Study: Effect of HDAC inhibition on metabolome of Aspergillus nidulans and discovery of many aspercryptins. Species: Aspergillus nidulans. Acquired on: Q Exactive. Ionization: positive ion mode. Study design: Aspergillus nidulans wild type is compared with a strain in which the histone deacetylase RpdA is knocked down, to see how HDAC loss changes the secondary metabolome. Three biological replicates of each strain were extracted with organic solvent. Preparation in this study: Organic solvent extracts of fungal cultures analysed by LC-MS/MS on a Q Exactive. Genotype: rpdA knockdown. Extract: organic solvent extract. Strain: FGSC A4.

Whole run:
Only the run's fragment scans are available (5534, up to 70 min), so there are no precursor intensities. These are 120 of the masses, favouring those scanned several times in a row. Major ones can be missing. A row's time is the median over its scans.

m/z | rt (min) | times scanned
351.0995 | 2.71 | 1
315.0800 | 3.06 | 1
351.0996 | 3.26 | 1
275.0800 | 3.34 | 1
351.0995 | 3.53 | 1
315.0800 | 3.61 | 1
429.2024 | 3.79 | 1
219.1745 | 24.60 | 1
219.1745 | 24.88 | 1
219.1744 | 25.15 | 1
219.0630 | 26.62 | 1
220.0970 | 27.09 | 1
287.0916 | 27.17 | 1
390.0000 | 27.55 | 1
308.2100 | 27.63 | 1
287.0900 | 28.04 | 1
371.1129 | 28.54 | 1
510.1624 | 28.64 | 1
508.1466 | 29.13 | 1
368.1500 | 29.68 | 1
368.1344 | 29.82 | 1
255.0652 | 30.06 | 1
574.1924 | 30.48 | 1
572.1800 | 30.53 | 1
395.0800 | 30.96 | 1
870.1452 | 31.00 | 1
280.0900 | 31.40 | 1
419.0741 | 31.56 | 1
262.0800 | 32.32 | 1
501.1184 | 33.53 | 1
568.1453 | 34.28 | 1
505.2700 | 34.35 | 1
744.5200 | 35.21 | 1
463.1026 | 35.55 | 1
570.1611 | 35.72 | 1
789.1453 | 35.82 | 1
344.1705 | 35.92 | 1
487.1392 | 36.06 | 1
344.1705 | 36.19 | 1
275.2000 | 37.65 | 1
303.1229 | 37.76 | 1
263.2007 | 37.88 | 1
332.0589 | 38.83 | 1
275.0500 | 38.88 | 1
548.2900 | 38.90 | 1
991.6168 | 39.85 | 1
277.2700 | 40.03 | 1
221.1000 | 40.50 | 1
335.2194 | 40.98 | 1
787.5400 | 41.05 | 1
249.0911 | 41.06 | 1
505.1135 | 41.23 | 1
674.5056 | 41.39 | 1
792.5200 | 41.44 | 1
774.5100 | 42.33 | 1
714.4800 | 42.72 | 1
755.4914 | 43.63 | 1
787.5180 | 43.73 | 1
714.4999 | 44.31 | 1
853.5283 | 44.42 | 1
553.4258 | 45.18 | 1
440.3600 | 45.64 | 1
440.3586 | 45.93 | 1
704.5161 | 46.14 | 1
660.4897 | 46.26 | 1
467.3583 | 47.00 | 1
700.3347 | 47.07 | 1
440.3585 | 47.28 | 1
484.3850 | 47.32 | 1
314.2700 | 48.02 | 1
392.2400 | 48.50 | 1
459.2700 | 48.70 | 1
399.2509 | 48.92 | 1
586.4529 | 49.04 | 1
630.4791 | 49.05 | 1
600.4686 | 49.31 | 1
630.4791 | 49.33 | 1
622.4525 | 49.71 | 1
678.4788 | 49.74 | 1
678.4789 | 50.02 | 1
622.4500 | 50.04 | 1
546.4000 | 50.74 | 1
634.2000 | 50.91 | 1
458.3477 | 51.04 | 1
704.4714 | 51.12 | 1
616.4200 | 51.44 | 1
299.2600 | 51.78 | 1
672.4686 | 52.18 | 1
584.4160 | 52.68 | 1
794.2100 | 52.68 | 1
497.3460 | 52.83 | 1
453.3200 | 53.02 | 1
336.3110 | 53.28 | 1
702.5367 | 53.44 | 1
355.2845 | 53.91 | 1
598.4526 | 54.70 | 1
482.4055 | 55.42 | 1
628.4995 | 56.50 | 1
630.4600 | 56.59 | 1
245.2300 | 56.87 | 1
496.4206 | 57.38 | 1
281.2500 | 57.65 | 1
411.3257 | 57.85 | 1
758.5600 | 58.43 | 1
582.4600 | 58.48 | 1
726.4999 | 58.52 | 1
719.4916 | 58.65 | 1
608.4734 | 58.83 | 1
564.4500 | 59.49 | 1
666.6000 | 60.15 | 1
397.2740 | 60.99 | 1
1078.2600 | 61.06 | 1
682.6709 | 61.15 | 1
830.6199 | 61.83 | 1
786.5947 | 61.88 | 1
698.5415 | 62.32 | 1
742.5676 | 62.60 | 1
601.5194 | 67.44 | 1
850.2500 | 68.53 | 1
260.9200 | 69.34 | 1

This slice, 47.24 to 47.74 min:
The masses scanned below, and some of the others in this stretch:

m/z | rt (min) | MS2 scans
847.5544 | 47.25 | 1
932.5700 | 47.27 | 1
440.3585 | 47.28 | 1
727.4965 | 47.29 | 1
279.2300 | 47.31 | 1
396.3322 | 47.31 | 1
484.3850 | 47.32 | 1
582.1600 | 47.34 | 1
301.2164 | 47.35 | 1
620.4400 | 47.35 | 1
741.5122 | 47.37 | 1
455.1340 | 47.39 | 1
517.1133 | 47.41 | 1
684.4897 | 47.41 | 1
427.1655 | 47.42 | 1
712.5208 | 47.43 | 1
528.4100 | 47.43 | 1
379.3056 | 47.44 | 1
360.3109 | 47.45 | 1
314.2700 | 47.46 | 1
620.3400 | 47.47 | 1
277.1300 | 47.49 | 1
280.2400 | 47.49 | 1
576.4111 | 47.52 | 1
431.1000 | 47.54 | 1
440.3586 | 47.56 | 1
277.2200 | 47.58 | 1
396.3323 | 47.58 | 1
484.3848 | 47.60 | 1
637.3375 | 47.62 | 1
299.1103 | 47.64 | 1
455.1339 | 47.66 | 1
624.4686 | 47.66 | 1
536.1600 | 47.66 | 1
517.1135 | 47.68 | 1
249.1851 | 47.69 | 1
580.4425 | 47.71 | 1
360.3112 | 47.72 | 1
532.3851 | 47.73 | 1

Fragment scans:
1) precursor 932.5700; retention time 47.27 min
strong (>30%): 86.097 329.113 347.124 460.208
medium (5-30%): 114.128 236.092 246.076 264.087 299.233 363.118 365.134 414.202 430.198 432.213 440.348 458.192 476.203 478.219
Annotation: Low-mass fragments fit 114.128 C7H16N+, 86.097 C5H12N+.

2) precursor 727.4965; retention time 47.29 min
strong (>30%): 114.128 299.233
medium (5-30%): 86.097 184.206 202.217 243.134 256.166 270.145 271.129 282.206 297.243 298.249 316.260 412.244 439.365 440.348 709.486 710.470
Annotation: Ion formula probably C36H67N6O9+. Estimated probability 0.59.
Annotated peaks:
86.097 C5H12N+
114.128 C7H16N+
184.206 C12H26N+
202.217 C12H28NO+
243.134 C11H19N2O4+
256.166 C12H22N3O3+
270.145 C12H20N3O4+
271.129 C12H19N2O5+
282.206 C16H28NO3+
297.243 C18H33O3+
298.249 C16H32N3O2+
299.233 C16H31N2O3+
316.260 C16H34N3O3+
439.365 C24H47N4O3+
709.486 C36H65N6O8+ (H2O lost)
710.470 C36H64N5O9+ (NH3 lost)

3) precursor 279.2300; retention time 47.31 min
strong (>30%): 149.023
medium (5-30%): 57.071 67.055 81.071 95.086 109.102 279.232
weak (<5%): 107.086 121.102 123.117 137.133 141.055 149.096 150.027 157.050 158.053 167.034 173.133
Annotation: Ion formula probably C18H31O2+. Some main peaks are unassigned, so the spectrum may be mixed.

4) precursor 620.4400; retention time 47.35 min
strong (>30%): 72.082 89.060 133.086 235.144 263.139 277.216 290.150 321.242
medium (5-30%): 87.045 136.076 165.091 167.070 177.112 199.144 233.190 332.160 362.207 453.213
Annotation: Composition C32H62NO10+; not identified further. A better scan would help confirm this. Estimated probability 0.93.
Annotated peaks:
87.045 C4H7O2+
89.060 C4H9O2+
133.086 C6H13O3+
165.091 C10H13O2+
167.070 C9H11O3+
177.112 C8H17O4+
233.190 C16H25O+
277.216 C18H29O2+
321.242 C20H33O3+

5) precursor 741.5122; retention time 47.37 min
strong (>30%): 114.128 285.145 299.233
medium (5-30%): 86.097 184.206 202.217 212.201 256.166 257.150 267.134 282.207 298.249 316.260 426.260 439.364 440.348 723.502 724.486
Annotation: Ion formula probably C37H69N6O9+. Estimated probability 0.61.
Annotated peaks:
86.097 C5H12N+
114.128 C7H16N+
184.206 C12H26N+
202.217 C12H28NO+
212.201 C13H26NO+
256.166 C12H22N3O3+
257.150 C12H21N2O4+
267.134 C13H19N2O4+
282.207 C16H28NO3+
285.145 C13H21N2O5+
298.249 C16H32N3O2+
299.233 C16H31N2O3+
316.260 C16H34N3O3+
439.364 C24H47N4O3+
723.502 C37H67N6O8+ (H2O lost)
724.486 C37H66N5O9+ (NH3 lost)

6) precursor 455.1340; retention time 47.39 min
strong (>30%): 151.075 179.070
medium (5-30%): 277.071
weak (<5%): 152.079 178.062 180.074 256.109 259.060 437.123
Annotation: Composition C24H23O9+; not identified further. Estimated probability 0.99.
Annotated peaks:
151.075 C9H11O2+
179.070 C10H11O3+
277.071 C14H13O6+
437.123 C24H21O8+ (H2O lost)

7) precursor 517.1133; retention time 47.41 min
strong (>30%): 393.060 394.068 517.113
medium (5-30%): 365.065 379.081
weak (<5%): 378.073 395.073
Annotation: C28H21O10+; most likely C28H20O10 as [M+H]+. No structure assigned. Estimated probability 0.97.
Annotated peaks:
365.065 C20H13O7+
379.081 C21H15O7+
393.060 C21H13O8+
394.068 C21H14O8+•
517.113 precursor

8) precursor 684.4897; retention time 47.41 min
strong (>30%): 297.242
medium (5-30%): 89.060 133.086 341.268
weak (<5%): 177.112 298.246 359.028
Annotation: C34H70NO12+; most likely C34H66O12 as [M+NH4]+. No structure assigned. Estimated probability 0.86.
Annotated peaks:
89.060 C4H9O2+
133.086 C6H13O3+
297.242 C18H33O3+
341.268 C20H37O4+

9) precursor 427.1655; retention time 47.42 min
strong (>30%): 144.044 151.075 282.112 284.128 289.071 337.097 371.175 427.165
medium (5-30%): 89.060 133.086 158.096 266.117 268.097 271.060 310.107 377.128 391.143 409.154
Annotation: Ion formula probably C26H23N2O4+. Estimated probability 0.60.
Annotated peaks:
144.044 C9H6NO+
151.075 C9H11O2+
158.096 C11H12N+
266.117 C17H16NO2+
268.097 C16H14NO3+
282.112 C17H16NO3+
284.128 C17H18NO3+
337.097 C22H13N2O2+ (C4H10O2 lost)
371.175 C24H23N2O2+ (C2O2 lost)
377.128 C25H17N2O2+
409.154 C26H21N2O3+ (H2O lost)
427.165 precursor
Candidates for C26H22N2O4 [M+H]+, with the chance of each:
8% Cc1ccc(N2C(=O)C(=O)C(=C(O)c3c[nH]c4ccccc34)C2c2ccc(C)o2)c(C)c1
6% Cc1ccc(C2C(=C(O)c3c[nH]c4ccccc34)C(=O)C(=O)N2c2cccc(C)c2C)o1
5% CC(C)c1ccc(N2C(=O)C(=O)C(=C(O)c3c[nH]c4ccccc34)C2c2ccco2)cc1
5% CCc1ccc(N2C(=O)C(=O)C(=C(O)c3c[nH]c4ccccc34)C2c2ccc(C)o2)cc1
4% Cc1ccc(C)c(N2C(=O)C(=O)C(=C(O)c3c[nH]c4ccccc34)C2c2ccc(C)o2)c1
72% none of these

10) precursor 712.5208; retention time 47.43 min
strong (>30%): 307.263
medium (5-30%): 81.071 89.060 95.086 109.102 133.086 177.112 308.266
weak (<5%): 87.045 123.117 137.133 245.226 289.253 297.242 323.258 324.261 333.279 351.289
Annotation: Ion formula probably C36H74NO12+. Estimated probability 0.71.
Annotated peaks:
81.071 C6H9+
87.045 C4H7O2+
89.060 C4H9O2+
95.086 C7H11+
109.102 C8H13+
123.117 C9H15+
133.086 C6H13O3+
177.112 C8H17O4+
245.226 C18H29+
289.253 C20H33O+
297.242 C18H33O3+
307.263 C20H35O2+
333.279 C22H37O2+
351.289 C22H39O3+
Candidates for C36H70O12 [M+NH4]+, with the chance of each:
16% CCCCCCC(O)CC=CCCCCCCCC(=O)OCCOCCOCCOCCOCCOCCOCCOCCOCCO (in silico)
84% none of these

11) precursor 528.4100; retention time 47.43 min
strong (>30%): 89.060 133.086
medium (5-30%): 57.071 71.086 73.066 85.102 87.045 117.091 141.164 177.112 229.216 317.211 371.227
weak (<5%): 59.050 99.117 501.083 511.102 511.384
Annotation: [M+NH4]+ of C26H54O9; probably CCCCCCCCCCOCCOCCOCCOCCOCCOCCOCCOCCO or a near isomer. Estimated probability 0.70. Class: Organooxygen compounds.
Annotated peaks:
57.071 C4H9+
59.050 C3H7O+
71.086 C5H11+
73.066 C4H9O+
85.102 C6H13+
87.045 C4H7O2+
89.060 C4H9O2+
99.117 C7H15+
117.091 C6H13O2+
133.086 C6H13O3+
141.164 C10H21+
177.112 C8H17O4+
229.216 C14H29O2+
371.227 C16H35O9+
511.384 C26H55O9+ (NH3 lost)

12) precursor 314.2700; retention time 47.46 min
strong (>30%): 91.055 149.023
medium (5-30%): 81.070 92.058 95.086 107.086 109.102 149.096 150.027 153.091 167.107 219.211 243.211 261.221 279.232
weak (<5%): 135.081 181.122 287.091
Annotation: Low-mass fragments fit 109.102 C8H13+, 107.086 C8H11+, 95.086 C7H11+, 91.055 C7H7+, 81.070 C6H9+. Possible markers: 91.055 (benzyl or tropylium).

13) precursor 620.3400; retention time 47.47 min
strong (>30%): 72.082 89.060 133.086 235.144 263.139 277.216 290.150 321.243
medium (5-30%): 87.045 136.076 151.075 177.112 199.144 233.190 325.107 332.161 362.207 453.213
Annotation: Low-mass fragments fit 89.060 C4H9O2+, 87.045 C4H7O2+, 72.082 C4H10N+. Possible markers: 89.060 (polyethylene glycol unit).

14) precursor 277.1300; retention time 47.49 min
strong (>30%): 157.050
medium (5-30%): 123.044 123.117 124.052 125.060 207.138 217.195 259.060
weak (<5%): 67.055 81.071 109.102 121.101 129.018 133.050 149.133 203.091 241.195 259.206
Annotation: Tentatively Triethyl citrate, CCOC(=O)CC(O)(CC(=O)OCC)C(=O)OCC or a related isomer (C12H20O7, [M+H]+). Estimated probability 0.58.
Annotated peaks:
123.044 C7H7O2+
123.117 C9H15+
125.060 C7H9O2+
157.050 C7H9O4+
Candidates for C12H20O7 [M+H]+, with the chance of each:
12% Triethyl citrate, CCOC(=O)CC(O)(CC(=O)OCC)C(=O)OCC
88% none of these

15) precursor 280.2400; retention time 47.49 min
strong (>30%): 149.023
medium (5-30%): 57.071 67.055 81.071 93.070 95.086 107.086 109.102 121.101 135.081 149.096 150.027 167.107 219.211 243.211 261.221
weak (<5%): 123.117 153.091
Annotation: Low-mass fragments fit 121.101 C9H13+, 109.102 C8H13+, 107.086 C8H11+, 95.086 C7H11+, 93.070 C7H9+, 81.071 C6H9+, 67.055 C5H7+, 57.071 C4H9+.

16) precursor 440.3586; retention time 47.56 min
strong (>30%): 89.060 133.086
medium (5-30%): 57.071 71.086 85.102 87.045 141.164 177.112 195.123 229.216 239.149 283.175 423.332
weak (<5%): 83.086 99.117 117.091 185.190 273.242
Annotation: C22H50NO7+; most likely C22H46O7 as [M+NH4]+. No structure assigned. Estimated probability 0.98. Class: Organooxygen compounds.
Annotated peaks:
57.071 C4H9+
71.086 C5H11+
85.102 C6H13+
87.045 C4H7O2+
89.060 C4H9O2+
133.086 C6H13O3+
141.164 C10H21+
177.112 C8H17O4+
195.123 C8H19O5+
229.216 C14H29O2+
239.149 C10H23O6+
283.175 C12H27O7+
423.332 C22H47O7+ (NH3 lost)
Candidates for C22H46O7 [M+NH4]+, with the chance of each:
45% CCCCCCCCCCOCCOCCOCCOCCOCCOCCO
6% CC(C)CCCCCCCOCCOCCOCCOCCOCCOCCO
49% none of these

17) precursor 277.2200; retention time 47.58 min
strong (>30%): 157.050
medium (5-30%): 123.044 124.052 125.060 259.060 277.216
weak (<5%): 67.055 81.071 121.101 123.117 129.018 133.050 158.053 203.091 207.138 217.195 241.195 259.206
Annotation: Not annotated.

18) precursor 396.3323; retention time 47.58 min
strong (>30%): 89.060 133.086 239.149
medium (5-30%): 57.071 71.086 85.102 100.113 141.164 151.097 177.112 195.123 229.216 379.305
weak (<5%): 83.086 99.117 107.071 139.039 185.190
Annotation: C20H46NO6+; most likely C20H42O6 as [M+NH4]+. No structure assigned. Estimated probability 0.98. Class: Organooxygen compounds.
Annotated peaks:
57.071 C4H9+
71.086 C5H11+
85.102 C6H13+
89.060 C4H9O2+
133.086 C6H13O3+
141.164 C10H21+
151.097 C6H15O4+
177.112 C8H17O4+
195.123 C8H19O5+
239.149 C10H23O6+
379.305 C20H43O6+ (NH3 lost)
Candidates for C20H42O6 [M+NH4]+, with the chance of each:
52% 2-[2-[2-[2-(2-decoxyethoxy)ethoxy]ethoxy]ethoxy]ethanol, CCCCCCCCCCOCCOCCOCCOCCOCCO
6% CCCCC(C)CCCCOCCOCCOCCOCCOCCO
5% CCCCCCC(C)CCOCCOCCOCCOCCOCCO
4% CC(C)CCCCCCCOCCOCCOCCOCCOCCO
4% CCCCCC(C)CCCOCCOCCOCCOCCOCCO
29% none of these

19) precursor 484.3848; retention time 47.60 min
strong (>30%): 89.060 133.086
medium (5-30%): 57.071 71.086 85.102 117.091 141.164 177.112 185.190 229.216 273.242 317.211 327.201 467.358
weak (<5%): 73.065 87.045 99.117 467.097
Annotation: Tentatively CCCCCCCCCCOCCOCCOCCOCCOCCOCCOCCO or a related isomer (C24H50O8, [M+NH4]+). Estimated probability 0.67. Class: Organooxygen compounds.
Annotated peaks:
57.071 C4H9+
71.086 C5H11+
73.065 C4H9O+
85.102 C6H13+
87.045 C4H7O2+
89.060 C4H9O2+
99.117 C7H15+
117.091 C6H13O2+
133.086 C6H13O3+
141.164 C10H21+
177.112 C8H17O4+
185.190 C12H25O+
229.216 C14H29O2+
327.201 C14H31O8+
467.358 C24H51O8+ (NH3 lost)

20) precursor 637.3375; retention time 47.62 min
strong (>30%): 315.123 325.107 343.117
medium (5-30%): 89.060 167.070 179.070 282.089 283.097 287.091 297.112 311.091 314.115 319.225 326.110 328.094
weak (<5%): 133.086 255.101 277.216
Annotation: Ion formula probably C37H49O9+. Estimated probability 0.77.
Annotated peaks:
167.070 C9H11O3+
179.070 C10H11O3+
255.101 C16H15O3+
277.216 C18H29O2+
282.089 C17H14O4+•
283.097 C17H15O4+
287.091 C16H15O5+
297.112 C18H17O4+
311.091 C18H15O5+
315.123 C18H19O5+
325.107 C19H17O5+
343.117 C19H19O6+

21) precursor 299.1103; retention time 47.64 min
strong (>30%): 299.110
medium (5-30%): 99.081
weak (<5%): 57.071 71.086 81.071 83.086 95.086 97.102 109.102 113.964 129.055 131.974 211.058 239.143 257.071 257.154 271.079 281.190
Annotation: Ion formula probably C12H20NaO7+. A better scan would help confirm this. Estimated probability 0.80.
Annotated peaks:
57.071 C4H9+
71.086 C5H11+
81.071 C6H9+
83.086 C6H11+
95.086 C7H11+
97.102 C7H13+
99.081 C6H11O+
109.102 C8H13+
129.055 C6H9O3+
211.058 C8H12NaO5+ (C4H8O2 lost)
271.079 C10H16NaO7+ (C2H4 lost)
299.110 precursor
Candidates for C12H20O7 [M+Na]+, with the chance of each:
14% Triethyl citrate, CCOC(=O)CC(O)(CC(=O)OCC)C(=O)OCC
5% CC(C)OC(=O)CC(O)(CC(=O)O)C(=O)OC(C)C
3% CC(C)OC(=O)CC(O)(CC(=O)OC(C)C)C(=O)O
78% none of these

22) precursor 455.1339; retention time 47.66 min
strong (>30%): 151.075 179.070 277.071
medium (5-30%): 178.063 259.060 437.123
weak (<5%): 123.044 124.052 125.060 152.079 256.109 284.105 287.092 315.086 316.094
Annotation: Composition C24H23O9+; not identified further. Estimated probability 0.99.
Annotated peaks:
151.075 C9H11O2+
179.070 C10H11O3+
259.060 C14H11O5+
277.071 C14H13O6+
315.086 C17H15O6+
437.123 C24H21O8+ (H2O lost)

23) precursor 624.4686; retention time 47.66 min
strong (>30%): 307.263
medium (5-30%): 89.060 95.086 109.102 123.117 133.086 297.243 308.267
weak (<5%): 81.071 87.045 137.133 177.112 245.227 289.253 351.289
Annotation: C32H66NO10+; most likely C32H62O10 as [M+NH4]+. No structure assigned. Estimated probability 0.95. Class: Fatty Acyls.
Annotated peaks:
81.071 C6H9+
89.060 C4H9O2+
95.086 C7H11+
109.102 C8H13+
123.117 C9H15+
133.086 C6H13O3+
177.112 C8H17O4+
297.243 C18H33O3+
307.263 C20H35O2+

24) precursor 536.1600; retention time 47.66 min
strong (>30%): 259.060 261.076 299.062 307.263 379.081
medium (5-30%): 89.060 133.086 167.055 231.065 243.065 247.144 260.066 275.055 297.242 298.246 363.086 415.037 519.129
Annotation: Low-mass fragments fit 89.060 C4H9O2+.

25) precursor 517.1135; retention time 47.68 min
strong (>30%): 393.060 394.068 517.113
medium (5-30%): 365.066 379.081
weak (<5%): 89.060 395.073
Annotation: C28H21O10+; most likely C28H20O10 as [M+H]+. No structure assigned. Estimated probability 0.97.
Annotated peaks:
365.066 C20H13O7+
379.081 C21H15O7+
393.060 C21H13O8+
394.068 C21H14O8+•
517.113 precursor

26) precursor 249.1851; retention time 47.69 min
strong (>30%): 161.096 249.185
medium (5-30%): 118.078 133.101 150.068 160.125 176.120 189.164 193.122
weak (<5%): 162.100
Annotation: Ion formula probably C16H25O2+. Estimated probability 0.86.
Annotated peaks:
118.078 C9H10+•
133.101 C10H13+
150.068 C9H10O2+•
160.125 C12H16+•
161.096 C11H13O+ (C5H12O lost)
176.120 C12H16O+•
189.164 C14H21+ (C2H4O2 lost)
193.122 C12H17O2+ (C4H8 lost)
249.185 precursor

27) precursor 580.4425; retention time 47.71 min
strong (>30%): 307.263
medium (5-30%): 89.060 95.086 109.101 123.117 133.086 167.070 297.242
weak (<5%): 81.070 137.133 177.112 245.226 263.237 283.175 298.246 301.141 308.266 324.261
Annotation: C30H62NO9+; most likely C30H58O9 as [M+NH4]+. No structure assigned. Estimated probability 0.75.
Annotated peaks:
89.060 C4H9O2+
95.086 C7H11+
109.101 C8H13+
123.117 C9H15+
133.086 C6H13O3+
167.070 C9H11O3+
297.242 C18H33O3+
307.263 C20H35O2+
Candidates for C30H58O9 [M+NH4]+, with the chance of each:
14% CCCCCCC(O)CC=CCCCCCCCC(=O)OCCOCCOCCOCCOCCOCCO (in silico)
86% none of these

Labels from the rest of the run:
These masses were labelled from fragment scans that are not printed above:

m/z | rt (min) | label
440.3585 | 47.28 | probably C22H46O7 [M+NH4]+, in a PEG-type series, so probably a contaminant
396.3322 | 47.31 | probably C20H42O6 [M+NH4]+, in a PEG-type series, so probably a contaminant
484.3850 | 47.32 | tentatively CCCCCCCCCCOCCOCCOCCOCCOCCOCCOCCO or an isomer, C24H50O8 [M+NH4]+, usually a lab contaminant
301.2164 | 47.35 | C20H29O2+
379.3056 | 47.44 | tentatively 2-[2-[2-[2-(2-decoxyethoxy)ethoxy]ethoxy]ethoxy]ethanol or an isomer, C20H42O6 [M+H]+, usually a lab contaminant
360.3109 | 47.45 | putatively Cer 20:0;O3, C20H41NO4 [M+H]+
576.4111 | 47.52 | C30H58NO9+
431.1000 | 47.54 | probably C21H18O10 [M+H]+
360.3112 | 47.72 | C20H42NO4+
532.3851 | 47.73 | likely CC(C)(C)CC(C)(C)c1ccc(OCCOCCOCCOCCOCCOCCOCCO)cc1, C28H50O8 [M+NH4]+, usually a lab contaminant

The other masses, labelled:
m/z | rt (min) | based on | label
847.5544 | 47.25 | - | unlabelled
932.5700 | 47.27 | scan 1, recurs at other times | unlabelled (perhaps background, or a peak's tail)
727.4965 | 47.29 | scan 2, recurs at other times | tentatively C36H67N6O9+ (perhaps background, or a peak's tail)
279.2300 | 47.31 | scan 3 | tentatively C18H31O2+ (the spectrum may be mixed)
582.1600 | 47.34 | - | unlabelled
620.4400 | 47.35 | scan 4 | probably C32H62NO10+
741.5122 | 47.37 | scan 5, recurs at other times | tentatively C37H69N6O9+ (perhaps background, or a peak's tail)
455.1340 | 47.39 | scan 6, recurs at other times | C24H23O9+ (perhaps background, or a peak's tail)
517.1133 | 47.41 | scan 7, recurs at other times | probably C28H20O10 [M+H]+ (perhaps background, or a peak's tail)
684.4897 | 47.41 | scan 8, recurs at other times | probably C34H66O12 [M+NH4]+ (perhaps background, or a peak's tail)
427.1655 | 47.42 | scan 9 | tentatively C26H23N2O4+
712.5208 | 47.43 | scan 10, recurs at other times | tentatively C36H74NO12+ (perhaps background, or a peak's tail)
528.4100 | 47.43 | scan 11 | likely CCCCCCCCCCOCCOCCOCCOCCOCCOCCOCCOCCO or an isomer, C26H54O9 [M+NH4]+, usually a lab contaminant
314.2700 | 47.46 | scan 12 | unlabelled
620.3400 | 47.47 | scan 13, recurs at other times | unlabelled (perhaps background, or a peak's tail)
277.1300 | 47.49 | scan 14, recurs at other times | tentatively Triethyl citrate or an isomer, C12H20O7 [M+H]+, usually a lab contaminant (perhaps background, or a peak's tail)
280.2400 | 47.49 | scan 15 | unlabelled
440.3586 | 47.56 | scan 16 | probably C22H46O7 [M+NH4]+, in a PEG-type series, so probably a contaminant
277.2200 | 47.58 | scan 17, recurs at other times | unlabelled (perhaps background, or a peak's tail)
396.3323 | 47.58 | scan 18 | probably C20H42O6 [M+NH4]+, in a PEG-type series, so probably a contaminant
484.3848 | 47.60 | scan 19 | tentatively CCCCCCCCCCOCCOCCOCCOCCOCCOCCOCCO or an isomer, C24H50O8 [M+NH4]+, usually a lab contaminant
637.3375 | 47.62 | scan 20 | tentatively C37H49O9+
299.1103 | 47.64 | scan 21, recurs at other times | tentatively C12H20NaO7+ (perhaps background, or a peak's tail)
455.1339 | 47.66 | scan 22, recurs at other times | C24H23O9+ (perhaps background, or a peak's tail)
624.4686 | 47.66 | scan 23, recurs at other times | probably C32H62O10 [M+NH4]+ (perhaps background, or a peak's tail)
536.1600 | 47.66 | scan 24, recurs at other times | unlabelled (perhaps background, or a peak's tail)
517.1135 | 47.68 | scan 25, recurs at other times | probably C28H20O10 [M+H]+ (perhaps background, or a peak's tail)
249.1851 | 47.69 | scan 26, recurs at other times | tentatively C16H25O2+ (perhaps background, or a peak's tail)
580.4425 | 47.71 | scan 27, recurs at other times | probably C30H58O9 [M+NH4]+ (perhaps background, or a peak's tail)